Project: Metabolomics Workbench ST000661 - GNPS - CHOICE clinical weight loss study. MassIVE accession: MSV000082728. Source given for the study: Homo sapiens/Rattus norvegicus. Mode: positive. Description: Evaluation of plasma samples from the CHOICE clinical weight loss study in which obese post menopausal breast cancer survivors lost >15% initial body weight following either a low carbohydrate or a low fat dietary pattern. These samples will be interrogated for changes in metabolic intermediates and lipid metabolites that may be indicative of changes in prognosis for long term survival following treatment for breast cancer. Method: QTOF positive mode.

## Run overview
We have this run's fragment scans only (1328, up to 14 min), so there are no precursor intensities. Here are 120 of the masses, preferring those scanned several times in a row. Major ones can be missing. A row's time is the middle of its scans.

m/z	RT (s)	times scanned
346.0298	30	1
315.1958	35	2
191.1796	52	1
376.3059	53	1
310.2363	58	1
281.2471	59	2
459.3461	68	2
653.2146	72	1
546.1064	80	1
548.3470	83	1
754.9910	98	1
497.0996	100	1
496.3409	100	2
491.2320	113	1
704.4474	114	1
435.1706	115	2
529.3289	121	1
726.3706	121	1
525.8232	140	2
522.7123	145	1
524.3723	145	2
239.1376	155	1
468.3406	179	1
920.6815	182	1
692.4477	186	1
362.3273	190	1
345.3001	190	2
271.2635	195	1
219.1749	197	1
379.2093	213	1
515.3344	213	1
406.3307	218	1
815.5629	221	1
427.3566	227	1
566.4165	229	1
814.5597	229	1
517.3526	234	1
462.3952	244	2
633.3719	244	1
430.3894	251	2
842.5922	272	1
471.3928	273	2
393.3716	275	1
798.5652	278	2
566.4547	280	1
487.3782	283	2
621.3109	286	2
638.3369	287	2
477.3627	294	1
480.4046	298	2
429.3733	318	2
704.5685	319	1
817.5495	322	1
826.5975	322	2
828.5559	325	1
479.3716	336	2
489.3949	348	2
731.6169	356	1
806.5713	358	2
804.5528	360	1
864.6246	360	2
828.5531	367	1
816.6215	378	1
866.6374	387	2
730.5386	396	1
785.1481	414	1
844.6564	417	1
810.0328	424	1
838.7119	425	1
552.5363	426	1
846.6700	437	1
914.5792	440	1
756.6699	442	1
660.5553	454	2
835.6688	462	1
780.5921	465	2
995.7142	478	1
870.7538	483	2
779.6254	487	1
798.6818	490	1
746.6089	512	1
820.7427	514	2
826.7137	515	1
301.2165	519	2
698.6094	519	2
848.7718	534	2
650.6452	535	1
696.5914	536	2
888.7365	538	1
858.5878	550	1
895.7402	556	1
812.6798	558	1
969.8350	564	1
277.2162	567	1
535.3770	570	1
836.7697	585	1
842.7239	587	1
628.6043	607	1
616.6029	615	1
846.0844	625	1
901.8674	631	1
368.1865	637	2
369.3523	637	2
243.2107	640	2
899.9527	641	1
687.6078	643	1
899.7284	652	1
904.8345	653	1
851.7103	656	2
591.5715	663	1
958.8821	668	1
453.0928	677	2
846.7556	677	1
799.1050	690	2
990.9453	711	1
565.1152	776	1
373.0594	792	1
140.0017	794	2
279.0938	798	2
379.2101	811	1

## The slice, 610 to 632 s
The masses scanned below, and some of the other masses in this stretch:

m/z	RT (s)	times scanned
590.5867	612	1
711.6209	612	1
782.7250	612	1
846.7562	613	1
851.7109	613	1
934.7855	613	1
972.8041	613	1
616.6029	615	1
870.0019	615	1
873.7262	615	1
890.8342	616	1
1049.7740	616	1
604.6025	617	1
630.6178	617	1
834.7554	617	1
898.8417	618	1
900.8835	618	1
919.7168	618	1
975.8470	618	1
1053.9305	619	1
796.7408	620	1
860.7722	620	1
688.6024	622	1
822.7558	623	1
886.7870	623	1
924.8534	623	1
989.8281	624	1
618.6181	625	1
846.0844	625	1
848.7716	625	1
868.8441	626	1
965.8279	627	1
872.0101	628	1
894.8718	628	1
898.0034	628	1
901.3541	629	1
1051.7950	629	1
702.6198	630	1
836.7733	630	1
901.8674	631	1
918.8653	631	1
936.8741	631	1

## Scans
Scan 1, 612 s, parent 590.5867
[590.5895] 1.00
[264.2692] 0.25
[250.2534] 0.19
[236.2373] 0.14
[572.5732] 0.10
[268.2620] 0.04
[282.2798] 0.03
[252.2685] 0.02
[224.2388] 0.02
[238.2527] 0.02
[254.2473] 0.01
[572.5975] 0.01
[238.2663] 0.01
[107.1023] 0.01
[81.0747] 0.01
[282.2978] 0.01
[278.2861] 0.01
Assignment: Level 3: Cer 39:1;O2 | C39H77NO3 | [M+H-H2O]+.
Peak formulas, by exact mass: 590.5895 C39H76NO2+ precursor; 282.2798 C18H36NO+; 264.2692 C18H34N+; 254.2473 C16H32NO+; 252.2685 C17H34N+; 250.2534 C17H32N+; 238.2527 C16H32N+; 236.2373 C16H30N+; 224.2388 C15H30N+

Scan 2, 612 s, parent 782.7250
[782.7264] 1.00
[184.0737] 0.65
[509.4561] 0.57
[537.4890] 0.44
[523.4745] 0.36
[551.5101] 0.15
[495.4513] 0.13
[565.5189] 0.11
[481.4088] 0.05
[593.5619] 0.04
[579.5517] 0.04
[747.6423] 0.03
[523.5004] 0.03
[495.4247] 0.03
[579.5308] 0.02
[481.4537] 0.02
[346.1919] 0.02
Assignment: [M+NH4]+ of TG 45:0, C48H92O6 (rule-based lipid annotation).
Peak formulas, by exact mass: 782.7264 C48H96NO6+ precursor; 565.5189 C36H69O4+; 537.4890 C34H65O4+; 523.4745 C33H63O4+; 509.4561 C32H61O4+

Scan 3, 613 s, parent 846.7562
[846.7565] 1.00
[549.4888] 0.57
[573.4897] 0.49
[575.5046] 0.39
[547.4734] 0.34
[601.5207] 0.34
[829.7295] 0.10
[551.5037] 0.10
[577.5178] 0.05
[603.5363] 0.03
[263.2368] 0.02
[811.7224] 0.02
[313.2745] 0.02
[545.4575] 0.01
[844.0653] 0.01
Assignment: Level 3: TG 50:3 | C53H96O6 | [M+NH4]+.
Peak formulas, by exact mass: 846.7565 C53H100NO6+ precursor; 829.7295 C53H97O6+ (NH3 lost); 811.7224 C53H95O5+ (H2O + NH3 lost); 603.5363 C39H71O4+; 601.5207 C39H69O4+; 577.5178 C37H69O4+; 575.5046 C37H67O4+; 573.4897 C37H65O4+; 551.5037 C35H67O4+; 549.4888 C35H65O4+; 547.4734 C35H63O4+; 263.2368 C18H31O+

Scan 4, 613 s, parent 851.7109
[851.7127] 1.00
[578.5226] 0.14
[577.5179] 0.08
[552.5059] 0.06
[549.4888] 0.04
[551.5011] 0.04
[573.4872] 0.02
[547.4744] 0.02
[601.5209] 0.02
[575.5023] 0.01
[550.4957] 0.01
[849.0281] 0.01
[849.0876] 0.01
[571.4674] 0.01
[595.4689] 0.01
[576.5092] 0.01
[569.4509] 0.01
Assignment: Comes out with scan 3, and the two masses fit one molecule, C53H96O6, as [M+NH4]+ there and [M+Na]+ here. So this ion is probably C53H96NaO6+.
Peak formulas, by exact mass: 851.7127 C53H96NaO6+ precursor; 595.4689 C37H64NaO4+; 571.4674 C35H64NaO4+; 547.4744 C35H63O4+

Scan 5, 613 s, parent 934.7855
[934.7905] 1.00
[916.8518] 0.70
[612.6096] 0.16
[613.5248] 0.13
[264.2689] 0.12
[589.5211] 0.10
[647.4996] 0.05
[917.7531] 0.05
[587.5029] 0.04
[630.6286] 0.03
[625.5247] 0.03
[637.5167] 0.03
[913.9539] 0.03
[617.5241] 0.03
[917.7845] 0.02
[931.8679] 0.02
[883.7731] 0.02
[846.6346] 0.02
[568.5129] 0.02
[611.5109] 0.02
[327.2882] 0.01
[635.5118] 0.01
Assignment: Best ion formula, uncertain: C60H104NO6+. A better scan would help confirm this.

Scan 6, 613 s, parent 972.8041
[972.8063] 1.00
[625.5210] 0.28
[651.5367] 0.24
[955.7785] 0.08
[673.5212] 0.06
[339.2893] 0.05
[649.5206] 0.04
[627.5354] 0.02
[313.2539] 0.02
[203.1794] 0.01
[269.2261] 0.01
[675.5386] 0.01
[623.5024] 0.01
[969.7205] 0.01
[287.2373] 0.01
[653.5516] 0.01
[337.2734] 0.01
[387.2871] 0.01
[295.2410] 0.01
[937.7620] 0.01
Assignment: triacylglycerol; TG 60:10; C63H102O6; [M+NH4]+.
Peak formulas, by exact mass: 972.8063 C63H106NO6+ precursor; 955.7785 C63H103O6+ (NH3 lost); 673.5212 C45H69O4+; 651.5367 C43H71O4+; 649.5206 C43H69O4+; 627.5354 C41H71O4+; 625.5210 C41H69O4+; 339.2893 C21H39O3+; 313.2539 C22H33O+; 269.2261 C20H29+; 203.1794 C15H23+

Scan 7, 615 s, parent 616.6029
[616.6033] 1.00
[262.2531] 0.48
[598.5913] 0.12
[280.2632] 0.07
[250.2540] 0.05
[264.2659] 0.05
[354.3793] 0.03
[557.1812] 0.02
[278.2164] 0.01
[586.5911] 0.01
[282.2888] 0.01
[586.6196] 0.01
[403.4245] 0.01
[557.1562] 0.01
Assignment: Likely formula C41H79NO3 ([M+H-H2O]+, ion C41H78NO2+). (p = 0.98). Likely class: Fatty Acyls.
Peak formulas, by exact mass: 616.6033 C41H78NO2+ precursor; 598.5913 C41H76NO+ (H2O lost); 280.2632 C18H34NO+; 262.2531 C18H32N+; 250.2540 C17H32N+

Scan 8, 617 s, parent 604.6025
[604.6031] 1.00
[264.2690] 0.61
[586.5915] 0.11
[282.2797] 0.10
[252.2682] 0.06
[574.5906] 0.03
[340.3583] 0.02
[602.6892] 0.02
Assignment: Lipid: Cer 18:1;O2/22:0 (C40H79NO3, [M+H-H2O]+).
Peak formulas, by exact mass: 604.6031 C40H78NO2+ precursor; 586.5915 C40H76NO+ (H2O lost); 574.5906 C39H76NO+ (CH2O lost); 282.2797 C18H36NO+; 264.2690 C18H34N+; 252.2682 C17H34N+

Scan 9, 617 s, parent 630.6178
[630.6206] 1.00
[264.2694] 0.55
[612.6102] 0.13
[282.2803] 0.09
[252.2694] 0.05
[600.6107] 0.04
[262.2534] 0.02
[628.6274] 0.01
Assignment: Cer 18:1;O2/24:1, C42H81NO3, [M+H-H2O]+; ceramide by its class-specific fragments. Double-bond positions are not determined.
Peak formulas, by exact mass: 630.6206 C42H80NO2+ precursor; 612.6102 C42H78NO+ (H2O lost); 600.6107 C41H78NO+ (CH2O lost); 282.2803 C18H36NO+; 264.2694 C18H34N+; 262.2534 C18H32N+; 252.2694 C17H34N+

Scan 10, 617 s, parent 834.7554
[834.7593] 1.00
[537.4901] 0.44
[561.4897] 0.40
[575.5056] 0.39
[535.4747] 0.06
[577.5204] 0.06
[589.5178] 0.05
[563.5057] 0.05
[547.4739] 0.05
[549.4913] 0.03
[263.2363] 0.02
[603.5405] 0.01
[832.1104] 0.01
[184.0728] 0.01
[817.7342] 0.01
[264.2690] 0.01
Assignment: triacylglycerol; TG 49:2; C52H96O6; [M+NH4]+.
Peak formulas, by exact mass: 834.7593 C52H100NO6+ precursor; 589.5178 C38H69O4+; 577.5204 C37H69O4+; 575.5056 C37H67O4+; 563.5057 C36H67O4+; 561.4897 C36H65O4+; 549.4913 C35H65O4+; 547.4739 C35H63O4+; 537.4901 C34H65O4+; 535.4747 C34H63O4+

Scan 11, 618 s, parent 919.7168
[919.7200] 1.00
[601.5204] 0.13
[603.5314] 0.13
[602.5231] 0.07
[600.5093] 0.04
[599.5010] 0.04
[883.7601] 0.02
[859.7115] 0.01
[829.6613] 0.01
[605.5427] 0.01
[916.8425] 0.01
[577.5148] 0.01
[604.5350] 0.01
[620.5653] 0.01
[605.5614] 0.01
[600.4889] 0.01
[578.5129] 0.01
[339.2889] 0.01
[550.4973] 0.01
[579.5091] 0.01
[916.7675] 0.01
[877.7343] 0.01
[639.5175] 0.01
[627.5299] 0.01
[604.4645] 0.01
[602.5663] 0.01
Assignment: Ion formula C57H100KO6+; adduct and structure open. This ion alone may not settle the call.

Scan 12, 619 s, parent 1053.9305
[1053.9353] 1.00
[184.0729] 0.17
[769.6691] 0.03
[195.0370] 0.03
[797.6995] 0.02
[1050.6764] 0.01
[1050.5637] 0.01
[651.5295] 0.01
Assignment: Likely formula C63H125N2O7P ([M+H]+, ion C63H126N2O7P+). (p = 0.75).
Peak formulas, by exact mass: 1053.9353 C63H126N2O7P+ precursor; 184.0729 C5H15NO4P+
Possible structures for C63H125N2O7P [M+H]+ (probability): CCCCCCCCCCCCCC=CC(OC(=O)CCCCCCCCCCCCCCC)C(COP(=O)([O-])OCC[N+](C)(C)C)NC(=O)CCCCCCCCCCCCCCCCCCCCCCC 0.10; CCCCCCCCCCCC=CC(OC(=O)CCCCCCCCCCCCCCC)C(COP(=O)([O-])OCC[N+](C)(C)C)NC(=O)CCCCCCCCCCCCCCCCCCCCCCCCC 0.04; not listed 0.86

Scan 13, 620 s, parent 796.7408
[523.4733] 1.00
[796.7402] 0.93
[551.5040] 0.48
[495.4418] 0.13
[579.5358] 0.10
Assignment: triacylglycerol; TG 46:0; C49H94O6; [M+NH4]+.
Peak formulas, by exact mass: 796.7402 C49H98NO6+ precursor; 579.5358 C37H71O4+; 551.5040 C35H67O4+; 523.4733 C33H63O4+; 495.4418 C31H59O4+

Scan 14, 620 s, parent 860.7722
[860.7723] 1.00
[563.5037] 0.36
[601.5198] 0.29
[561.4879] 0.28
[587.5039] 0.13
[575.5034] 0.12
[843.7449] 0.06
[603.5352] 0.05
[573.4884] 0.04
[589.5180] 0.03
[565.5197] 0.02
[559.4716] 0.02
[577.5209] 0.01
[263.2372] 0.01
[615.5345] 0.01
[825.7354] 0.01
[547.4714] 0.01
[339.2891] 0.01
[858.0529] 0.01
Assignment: [M+NH4]+ of TG 51:3, C54H98O6 (rule-based lipid annotation). Only the total of carbons and double bonds is known.
Peak formulas, by exact mass: 860.7723 C54H102NO6+ precursor; 843.7449 C54H99O6+ (NH3 lost); 603.5352 C39H71O4+; 601.5198 C39H69O4+; 589.5180 C38H69O4+; 587.5039 C38H67O4+; 577.5209 C37H69O4+; 575.5034 C37H67O4+; 573.4884 C37H65O4+; 565.5197 C36H69O4+; 563.5037 C36H67O4+; 561.4879 C36H65O4+; 559.4716 C36H63O4+

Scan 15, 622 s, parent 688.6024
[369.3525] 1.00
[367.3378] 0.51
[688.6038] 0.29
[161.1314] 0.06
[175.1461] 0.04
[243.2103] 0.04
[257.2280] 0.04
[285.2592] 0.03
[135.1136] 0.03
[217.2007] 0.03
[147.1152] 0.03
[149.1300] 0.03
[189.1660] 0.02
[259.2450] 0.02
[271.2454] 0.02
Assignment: CE 20:5, C47H74O2, [M+NH4]+; cholesteryl ester by its class-specific fragments. The chain is known only by its carbons and double bonds.
Peak formulas, by exact mass: 688.6038 C47H78NO2+ precursor; 369.3525 C27H45+; 367.3378 C27H43+; 243.2103 C18H27+

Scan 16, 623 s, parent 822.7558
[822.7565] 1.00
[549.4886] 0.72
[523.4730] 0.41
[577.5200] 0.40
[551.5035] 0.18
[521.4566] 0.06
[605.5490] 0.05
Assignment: Level 3: TG 48:1 | C51H96O6 | [M+NH4]+.
Peak formulas, by exact mass: 822.7565 C51H100NO6+ precursor; 605.5490 C39H73O4+; 577.5200 C37H69O4+; 551.5035 C35H67O4+; 549.4886 C35H65O4+; 523.4730 C33H63O4+; 521.4566 C33H61O4+

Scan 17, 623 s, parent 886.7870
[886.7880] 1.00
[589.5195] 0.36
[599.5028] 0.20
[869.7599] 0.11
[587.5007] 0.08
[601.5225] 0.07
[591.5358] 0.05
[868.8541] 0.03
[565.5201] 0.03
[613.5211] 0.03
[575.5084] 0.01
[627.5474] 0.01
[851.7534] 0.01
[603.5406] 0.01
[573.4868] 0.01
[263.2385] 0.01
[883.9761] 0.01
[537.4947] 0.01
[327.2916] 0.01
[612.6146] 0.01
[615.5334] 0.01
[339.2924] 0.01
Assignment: Lipid: TG 53:4 (C56H100O6, [M+NH4]+).
Peak formulas, by exact mass: 886.7880 C56H104NO6+ precursor; 869.7599 C56H101O6+ (NH3 lost); 613.5211 C40H69O4+; 601.5225 C39H69O4+; 599.5028 C39H67O4+; 591.5358 C38H71O4+; 589.5195 C38H69O4+; 587.5007 C38H67O4+; 565.5201 C36H69O4+

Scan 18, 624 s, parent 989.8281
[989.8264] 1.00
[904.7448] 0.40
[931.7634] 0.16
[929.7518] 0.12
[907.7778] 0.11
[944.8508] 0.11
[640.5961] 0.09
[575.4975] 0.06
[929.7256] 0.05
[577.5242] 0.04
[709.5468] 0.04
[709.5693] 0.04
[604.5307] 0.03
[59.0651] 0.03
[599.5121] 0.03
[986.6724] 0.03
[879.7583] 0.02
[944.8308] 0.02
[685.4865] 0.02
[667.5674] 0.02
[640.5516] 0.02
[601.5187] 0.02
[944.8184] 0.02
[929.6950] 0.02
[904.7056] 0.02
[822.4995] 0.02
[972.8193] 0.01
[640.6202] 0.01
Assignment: Best ion formula, uncertain: C63H109N2O6+. This ion alone may not settle the call. (p = 0.67).
Peak formulas, by exact mass: 989.8264 C63H109N2O6+ precursor; 931.7634 C60H101NO6+•; 929.7518 C60H99NO6+•; 907.7778 C59H103O6+ (C4H6N2 lost); 904.7448 C58H98NO6+ (C5H11N lost); 667.5674 C44H75O4+; 640.5961 C47H76+•; 640.5516 C38H74NO6+; 604.5307 C38H70NO4+

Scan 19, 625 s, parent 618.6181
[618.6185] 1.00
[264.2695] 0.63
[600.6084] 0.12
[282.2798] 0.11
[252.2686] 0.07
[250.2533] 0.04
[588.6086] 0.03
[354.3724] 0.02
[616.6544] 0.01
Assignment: ceramide; Cer 18:1;O2/23:0; C41H81NO3; [M+H-H2O]+. Double-bond positions are not determined.
Peak formulas, by exact mass: 618.6185 C41H80NO2+ precursor; 600.6084 C41H78NO+ (H2O lost); 588.6086 C40H78NO+ (CH2O lost); 282.2798 C18H36NO+; 264.2695 C18H34N+; 252.2686 C17H34N+; 250.2533 C17H32N+

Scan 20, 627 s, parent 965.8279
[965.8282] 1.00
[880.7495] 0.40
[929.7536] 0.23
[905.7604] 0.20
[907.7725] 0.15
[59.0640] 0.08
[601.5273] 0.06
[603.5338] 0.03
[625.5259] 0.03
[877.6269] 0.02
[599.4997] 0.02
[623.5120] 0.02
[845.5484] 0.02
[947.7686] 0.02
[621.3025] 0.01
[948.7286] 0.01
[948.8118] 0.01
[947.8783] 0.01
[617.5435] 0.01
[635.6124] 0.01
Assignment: Ion formula C61H109N2O6+; adduct and structure open. This ion alone may not settle the call. (p = 0.93).
Peak formulas, by exact mass: 965.8282 C61H109N2O6+ precursor; 907.7725 C59H103O6+ (C2H6N2 lost); 905.7604 C59H101O6+ (C2H8N2 lost); 880.7495 C57H100O6+•; 599.4997 C34H67N2O6+

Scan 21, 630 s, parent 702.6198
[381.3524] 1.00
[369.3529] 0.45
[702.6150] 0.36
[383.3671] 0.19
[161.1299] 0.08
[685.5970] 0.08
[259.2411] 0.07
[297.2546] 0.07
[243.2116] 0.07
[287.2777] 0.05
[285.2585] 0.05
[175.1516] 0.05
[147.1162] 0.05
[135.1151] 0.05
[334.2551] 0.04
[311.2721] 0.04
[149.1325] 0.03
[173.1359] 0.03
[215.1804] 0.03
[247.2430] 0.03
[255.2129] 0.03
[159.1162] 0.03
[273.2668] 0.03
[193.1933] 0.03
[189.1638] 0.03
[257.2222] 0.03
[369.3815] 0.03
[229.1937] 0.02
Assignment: [M+NH4]+ of C48H76O2; probably SE 28:2/20:4, CCC=CCC=CCC=CCC=CCCCCCCC(=O)OC1CCC2(C)C(=CCC3C2CCC2(C)C(C(C)C=CC(C)C(C)C)CCC32)C1 or a near isomer. (p = 0.71). Likely class: Steroids and steroid derivatives.
Peak formulas, by exact mass: 702.6150 C48H80NO2+ precursor; 383.3671 C28H47+; 381.3524 C28H45+; 369.3529 C27H45+; 334.2551 C24H32N+; 285.2585 C21H33+; 259.2411 C19H31+; 243.2116 C18H27+; 147.1162 C11H15+

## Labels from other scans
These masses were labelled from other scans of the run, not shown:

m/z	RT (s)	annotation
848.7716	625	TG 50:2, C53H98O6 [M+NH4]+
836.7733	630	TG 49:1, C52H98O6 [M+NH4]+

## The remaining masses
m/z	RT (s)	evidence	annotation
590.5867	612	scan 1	Cer 39:1;O2, C39H77NO3 [M+H-H2O]+
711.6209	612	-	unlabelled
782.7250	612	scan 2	TG 45:0, C48H92O6 [M+NH4]+
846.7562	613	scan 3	TG 50:3, C53H96O6 [M+NH4]+
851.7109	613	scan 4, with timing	probably [M+Na]+ of the molecule that gives 846.7562 (TG 50:3)
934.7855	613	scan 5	tentatively C60H104NO6+
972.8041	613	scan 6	TG 60:10, C63H102O6 [M+NH4]+
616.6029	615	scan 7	probably C41H79NO3 [M+H-H2O]+
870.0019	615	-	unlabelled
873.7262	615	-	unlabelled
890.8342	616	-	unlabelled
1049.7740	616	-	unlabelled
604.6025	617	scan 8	Cer 18:1;O2/22:0, C40H79NO3 [M+H-H2O]+
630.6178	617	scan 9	Cer 18:1;O2/24:1, C42H81NO3 [M+H-H2O]+
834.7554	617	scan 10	TG 49:2, C52H96O6 [M+NH4]+
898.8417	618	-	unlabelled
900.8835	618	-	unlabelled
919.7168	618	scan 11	probably C57H100KO6+
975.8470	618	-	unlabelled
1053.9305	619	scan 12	probably C63H125N2O7P [M+H]+
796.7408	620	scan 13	TG 46:0, C49H94O6 [M+NH4]+
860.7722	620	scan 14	TG 51:3, C54H98O6 [M+NH4]+
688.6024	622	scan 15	CE 20:5, C47H74O2 [M+NH4]+
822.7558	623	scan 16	TG 48:1, C51H96O6 [M+NH4]+
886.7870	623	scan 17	TG 53:4, C56H100O6 [M+NH4]+
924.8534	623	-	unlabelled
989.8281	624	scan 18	tentatively C63H109N2O6+
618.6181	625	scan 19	Cer 18:1;O2/23:0, C41H81NO3 [M+H-H2O]+
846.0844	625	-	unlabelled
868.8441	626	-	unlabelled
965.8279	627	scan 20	probably C61H109N2O6+
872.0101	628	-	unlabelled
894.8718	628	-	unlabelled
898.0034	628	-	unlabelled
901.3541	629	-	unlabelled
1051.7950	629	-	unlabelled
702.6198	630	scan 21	likely SE 28:2/20:4 or an isomer, C48H76O2 [M+NH4]+
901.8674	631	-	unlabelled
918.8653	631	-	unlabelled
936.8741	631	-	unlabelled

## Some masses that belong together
- At 613 s, 2 masses probably come from one molecule, TG 50:3 (C53H96O6): 846.7562 [M+NH4]+ and 851.7109 [M+Na]+.